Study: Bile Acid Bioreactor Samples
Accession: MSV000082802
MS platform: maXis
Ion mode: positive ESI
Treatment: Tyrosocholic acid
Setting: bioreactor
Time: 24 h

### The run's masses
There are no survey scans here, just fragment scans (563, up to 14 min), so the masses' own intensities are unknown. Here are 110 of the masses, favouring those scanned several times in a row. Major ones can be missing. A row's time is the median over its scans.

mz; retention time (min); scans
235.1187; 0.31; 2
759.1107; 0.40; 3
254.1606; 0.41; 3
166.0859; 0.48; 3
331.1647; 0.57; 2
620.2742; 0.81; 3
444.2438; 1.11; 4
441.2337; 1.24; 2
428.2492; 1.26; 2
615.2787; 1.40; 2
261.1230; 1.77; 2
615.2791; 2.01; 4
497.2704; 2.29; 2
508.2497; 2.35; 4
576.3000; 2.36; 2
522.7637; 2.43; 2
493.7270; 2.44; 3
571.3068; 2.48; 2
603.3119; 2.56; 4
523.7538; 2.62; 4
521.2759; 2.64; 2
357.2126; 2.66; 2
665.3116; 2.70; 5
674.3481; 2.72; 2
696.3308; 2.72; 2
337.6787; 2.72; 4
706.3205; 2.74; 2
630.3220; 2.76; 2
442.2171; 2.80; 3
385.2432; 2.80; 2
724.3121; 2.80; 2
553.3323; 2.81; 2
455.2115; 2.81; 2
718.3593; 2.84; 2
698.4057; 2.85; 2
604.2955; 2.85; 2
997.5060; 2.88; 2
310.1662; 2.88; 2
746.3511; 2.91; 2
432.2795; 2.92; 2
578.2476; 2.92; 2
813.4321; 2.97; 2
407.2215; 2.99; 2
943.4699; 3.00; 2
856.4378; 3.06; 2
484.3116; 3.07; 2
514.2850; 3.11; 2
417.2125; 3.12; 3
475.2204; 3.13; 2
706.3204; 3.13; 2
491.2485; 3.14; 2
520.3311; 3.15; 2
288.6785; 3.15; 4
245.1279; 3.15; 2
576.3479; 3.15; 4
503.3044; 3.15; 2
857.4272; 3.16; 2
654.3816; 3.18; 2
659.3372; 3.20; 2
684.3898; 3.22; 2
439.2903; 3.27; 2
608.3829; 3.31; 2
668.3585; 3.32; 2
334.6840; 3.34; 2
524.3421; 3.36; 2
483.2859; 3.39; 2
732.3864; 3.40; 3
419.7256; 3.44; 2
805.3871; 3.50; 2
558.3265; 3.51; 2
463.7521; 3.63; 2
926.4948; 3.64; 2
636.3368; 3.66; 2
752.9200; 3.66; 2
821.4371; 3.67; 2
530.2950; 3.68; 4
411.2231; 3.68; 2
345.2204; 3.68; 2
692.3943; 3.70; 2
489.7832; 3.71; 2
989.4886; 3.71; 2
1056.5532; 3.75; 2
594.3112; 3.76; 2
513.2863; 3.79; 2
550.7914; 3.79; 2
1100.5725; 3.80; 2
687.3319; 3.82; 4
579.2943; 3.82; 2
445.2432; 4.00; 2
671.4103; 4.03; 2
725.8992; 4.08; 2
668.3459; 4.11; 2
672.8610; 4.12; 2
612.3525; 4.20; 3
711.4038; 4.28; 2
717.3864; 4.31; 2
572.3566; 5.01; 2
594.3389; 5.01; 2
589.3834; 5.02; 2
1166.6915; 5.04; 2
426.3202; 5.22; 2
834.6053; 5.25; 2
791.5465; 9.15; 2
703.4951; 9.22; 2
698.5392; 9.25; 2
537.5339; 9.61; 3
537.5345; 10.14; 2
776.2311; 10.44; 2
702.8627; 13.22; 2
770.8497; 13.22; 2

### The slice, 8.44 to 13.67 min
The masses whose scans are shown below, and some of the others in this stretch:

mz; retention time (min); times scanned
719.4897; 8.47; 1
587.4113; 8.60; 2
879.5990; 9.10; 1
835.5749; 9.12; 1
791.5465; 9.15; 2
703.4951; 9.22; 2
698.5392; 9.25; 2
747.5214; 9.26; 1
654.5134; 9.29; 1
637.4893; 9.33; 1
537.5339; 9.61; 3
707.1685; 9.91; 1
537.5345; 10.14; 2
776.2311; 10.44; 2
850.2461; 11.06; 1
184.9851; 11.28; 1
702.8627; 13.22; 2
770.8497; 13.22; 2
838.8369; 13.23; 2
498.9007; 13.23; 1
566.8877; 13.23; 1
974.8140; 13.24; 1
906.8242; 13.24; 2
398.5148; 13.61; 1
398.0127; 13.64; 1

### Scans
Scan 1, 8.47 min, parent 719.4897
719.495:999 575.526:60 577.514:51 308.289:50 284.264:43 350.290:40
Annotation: [M+Na]+ of C36H72O12; a weak lead is CCCCCCCCCCCCCCCC(=O)OCCOCCOCCOCCOCCOCCOCCOCCOCCOCCO or something close to it. This ion alone may not settle the call. Estimated probability 0.68.

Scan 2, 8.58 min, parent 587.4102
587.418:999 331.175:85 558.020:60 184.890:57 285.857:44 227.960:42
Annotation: The ion is C30H60NaO9+. This ion alone may not settle the call.

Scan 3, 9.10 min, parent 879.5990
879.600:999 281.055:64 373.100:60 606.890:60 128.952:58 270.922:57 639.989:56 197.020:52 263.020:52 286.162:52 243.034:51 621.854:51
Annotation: Ion formula probably C44H88NaO15+. This ion alone may not settle the call.

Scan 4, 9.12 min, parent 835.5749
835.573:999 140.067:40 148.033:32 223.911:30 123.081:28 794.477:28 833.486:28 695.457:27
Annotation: Ion formula probably C42H84NaO14+. This ion alone may not settle the call.

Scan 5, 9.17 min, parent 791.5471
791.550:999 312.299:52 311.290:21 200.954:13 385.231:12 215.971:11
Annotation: Ion C40H80NaO13+, likely [M+Na]+ of C40H80O13; structure open. This ion alone may not settle the call. Estimated probability 0.80.

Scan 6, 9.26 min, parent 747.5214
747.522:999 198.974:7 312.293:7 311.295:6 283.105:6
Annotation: Ion formula probably C38H76NaO12+. This scan alone may not settle the call. Estimated probability 0.70.
Peak assignments:
- 283.105: C10H19O9+
- 311.295: C20H39O2+
- 747.522: C38H76NaO12+ precursor
Ranked candidates for C38H76O12 [M+Na]+:
- 0.26 CCCCCCCCCCCCCCCCCC(=O)OCCOCCOCCOCCOCCOCCOCCOCCOCCOCCO
- 0.74 none of these

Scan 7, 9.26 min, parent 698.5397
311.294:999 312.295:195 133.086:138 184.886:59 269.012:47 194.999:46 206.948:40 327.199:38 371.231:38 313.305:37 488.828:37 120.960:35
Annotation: [M+NH4]+ of C36H72O11; a weak lead is CCCCCCCCCCCCCCCCCC(=O)OCCOCCOCCOCCOCCOCCOCCOCCOCCO or something close to it. Estimated probability 0.67.
Peak assignments:
- 133.086: C6H13O3+
- 311.294: C20H39O2+

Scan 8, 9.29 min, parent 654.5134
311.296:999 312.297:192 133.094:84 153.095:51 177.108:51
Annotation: [M+NH4]+ of C34H68O10; a weak lead is CCCCCCCCCCCCCCCCCC(=O)OCCOCCOCCOCCOCCOCCOCCOCCO or something close to it. Estimated probability 0.55.
Peak assignments:
- 311.296: C20H39O2+

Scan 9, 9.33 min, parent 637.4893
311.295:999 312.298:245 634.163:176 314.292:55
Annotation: Elutes with scan 8, and together they fit one molecule, C34H68O10, as [M+NH4]+ there and [M+H]+ here. [M+H]+ of C34H68O10; a weak lead is CCCCCCCCCCCCCCCCCC(=O)OCCOCCOCCOCCOCCOCCOCCOCCO or something close to it. Estimated probability 0.58. Likely class: Fatty Acyls.
Peak assignments:
- 311.295: C20H39O2+

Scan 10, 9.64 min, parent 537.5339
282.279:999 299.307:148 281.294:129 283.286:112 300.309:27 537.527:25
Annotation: [M+H]+ of C34H68N2O2; a weak lead is N-[2-(hexadecanoylamino)ethyl]hexadecanamide, CCCCCCCCCCCCCCCC(=O)NCCNC(=O)CCCCCCCCCCCCCCC or something close to it. Estimated probability 0.68.
Peak assignments:
- 281.294: C18H37N2+
- 282.279: C18H36NO+
- 299.307: C18H39N2O+

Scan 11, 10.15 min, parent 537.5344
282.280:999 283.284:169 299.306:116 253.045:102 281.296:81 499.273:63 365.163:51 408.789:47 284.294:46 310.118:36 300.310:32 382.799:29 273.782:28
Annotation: [M+H]+ of C34H68N2O2; a weak lead is N-[2-(hexadecanoylamino)ethyl]hexadecanamide, CCCCCCCCCCCCCCCC(=O)NCCNC(=O)CCCCCCCCCCCCCCC or something close to it. Estimated probability 0.66.
Peak assignments:
- 281.296: C18H37N2+
- 282.280: C18H36NO+
- 284.294: C18H38NO+
- 299.306: C18H39N2O+

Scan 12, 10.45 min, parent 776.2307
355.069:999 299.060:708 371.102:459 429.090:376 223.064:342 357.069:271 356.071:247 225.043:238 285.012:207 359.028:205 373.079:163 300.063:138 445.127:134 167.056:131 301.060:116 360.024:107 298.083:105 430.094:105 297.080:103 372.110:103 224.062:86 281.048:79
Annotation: Reads as siloxane background ion. Estimated probability 0.95.

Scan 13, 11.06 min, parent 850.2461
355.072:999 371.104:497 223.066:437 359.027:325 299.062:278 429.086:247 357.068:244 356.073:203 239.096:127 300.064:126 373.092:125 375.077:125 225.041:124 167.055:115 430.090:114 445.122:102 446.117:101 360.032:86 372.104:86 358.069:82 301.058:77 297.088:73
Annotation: Reads as siloxane background ion. Estimated probability 0.95.

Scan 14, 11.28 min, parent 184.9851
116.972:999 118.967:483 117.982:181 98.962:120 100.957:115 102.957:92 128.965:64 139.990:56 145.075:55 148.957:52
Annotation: Reads as inorganic or metal-containing ion. Estimated probability 0.80.

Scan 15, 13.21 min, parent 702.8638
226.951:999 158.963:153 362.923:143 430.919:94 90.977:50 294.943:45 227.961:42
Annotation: Reads as salt cluster ion. This scan alone may not settle the call. Estimated probability 0.56.

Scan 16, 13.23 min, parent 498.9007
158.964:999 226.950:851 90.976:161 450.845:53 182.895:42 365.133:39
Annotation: Reads as salt cluster ion. Estimated probability 0.80.

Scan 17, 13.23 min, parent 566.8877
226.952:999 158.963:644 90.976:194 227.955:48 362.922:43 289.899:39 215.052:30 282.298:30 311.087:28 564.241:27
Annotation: Reads as salt cluster ion. Estimated probability 0.80.

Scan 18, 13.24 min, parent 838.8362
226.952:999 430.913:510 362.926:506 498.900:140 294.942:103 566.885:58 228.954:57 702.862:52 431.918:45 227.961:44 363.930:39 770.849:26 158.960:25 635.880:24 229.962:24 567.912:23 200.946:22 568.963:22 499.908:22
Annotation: Reads as salt cluster ion. Estimated probability 0.89.

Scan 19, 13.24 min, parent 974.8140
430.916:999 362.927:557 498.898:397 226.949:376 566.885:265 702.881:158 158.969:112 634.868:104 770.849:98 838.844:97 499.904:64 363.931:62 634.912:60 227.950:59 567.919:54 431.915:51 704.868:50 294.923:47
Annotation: Reads as salt cluster ion. Estimated probability 0.65.

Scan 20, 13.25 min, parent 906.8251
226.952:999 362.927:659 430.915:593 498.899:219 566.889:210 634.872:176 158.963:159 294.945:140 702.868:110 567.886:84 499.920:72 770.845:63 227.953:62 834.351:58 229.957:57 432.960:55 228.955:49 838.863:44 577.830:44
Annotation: Reads as salt cluster ion. Estimated probability 0.90.

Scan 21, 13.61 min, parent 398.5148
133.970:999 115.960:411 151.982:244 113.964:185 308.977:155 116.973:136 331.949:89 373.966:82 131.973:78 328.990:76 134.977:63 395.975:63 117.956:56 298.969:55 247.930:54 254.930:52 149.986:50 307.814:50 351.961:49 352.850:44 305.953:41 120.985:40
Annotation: Reads as inorganic or metal-containing ion. Estimated probability 0.80.

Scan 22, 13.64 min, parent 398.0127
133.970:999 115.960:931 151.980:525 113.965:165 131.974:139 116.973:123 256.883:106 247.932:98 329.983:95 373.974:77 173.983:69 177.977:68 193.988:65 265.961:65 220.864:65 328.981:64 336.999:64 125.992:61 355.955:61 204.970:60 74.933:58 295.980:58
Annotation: Reads as inorganic or metal-containing ion. Estimated probability 0.80.

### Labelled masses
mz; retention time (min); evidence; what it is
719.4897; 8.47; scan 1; tentatively CCCCCCCCCCCCCCCC(=O)OCCOCCOCCOCCOCCOCCOCCOCCOCCOCCO or an isomer, C36H72O12 [M+Na]+, usually a lab contaminant
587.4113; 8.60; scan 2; probably C30H60NaO9+
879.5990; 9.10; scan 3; tentatively C44H88NaO15+
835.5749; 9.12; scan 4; tentatively C42H84NaO14+
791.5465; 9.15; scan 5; probably C40H80O13 [M+Na]+
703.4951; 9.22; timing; probably [M+Na]+ of the molecule that gives 698.5392 (C36H72O11), usually a lab contaminant
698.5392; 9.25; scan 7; tentatively CCCCCCCCCCCCCCCCCC(=O)OCCOCCOCCOCCOCCOCCOCCOCCOCCO or an isomer, C36H72O11 [M+NH4]+, usually a lab contaminant
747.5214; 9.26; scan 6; tentatively C38H76NaO12+
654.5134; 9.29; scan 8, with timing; probably [M+NH4]+ of the molecule that gives 637.4893 (C34H68O10), usually a lab contaminant
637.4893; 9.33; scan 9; tentatively CCCCCCCCCCCCCCCCCC(=O)OCCOCCOCCOCCOCCOCCOCCOCCO or an isomer, C34H68O10 [M+H]+, usually a lab contaminant
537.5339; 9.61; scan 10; tentatively N-[2-(hexadecanoylamino)ethyl]hexadecanamide or an isomer, C34H68N2O2 [M+H]+, usually a lab contaminant
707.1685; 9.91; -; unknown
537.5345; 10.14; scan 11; tentatively N-[2-(hexadecanoylamino)ethyl]hexadecanamide or an isomer, C34H68N2O2 [M+H]+, usually a lab contaminant
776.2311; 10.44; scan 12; probably a siloxane background ion
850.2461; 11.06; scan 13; probably a siloxane background ion
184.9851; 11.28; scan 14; probably an inorganic or metal-containing ion
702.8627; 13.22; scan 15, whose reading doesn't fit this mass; unknown
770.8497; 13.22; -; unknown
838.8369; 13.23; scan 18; probably a salt cluster ion
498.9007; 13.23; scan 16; probably a salt cluster ion
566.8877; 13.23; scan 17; probably a salt cluster ion
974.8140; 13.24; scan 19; probably a salt cluster ion
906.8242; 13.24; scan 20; probably a salt cluster ion
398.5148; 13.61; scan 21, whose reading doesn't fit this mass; unknown
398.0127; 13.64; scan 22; probably an inorganic or metal-containing ion

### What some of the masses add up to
- At 9.25 min, 2 masses probably come from one molecule, tentatively CCCCCCCCCCCCCCCCCC(=O)OCCOCCOCCOCCOCCOCCOCCOCCOCCO or an isomer (C36H72O11), usually a lab contaminant: 698.5392 [M+NH4]+ and 703.4951 [M+Na]+.
- At 9.33 min, 2 masses probably come from one molecule, tentatively CCCCCCCCCCCCCCCCCC(=O)OCCOCCOCCOCCOCCOCCOCCOCCO or an isomer (C34H68O10), usually a lab contaminant: 637.4893 [M+H]+ and 654.5134 [M+NH4]+.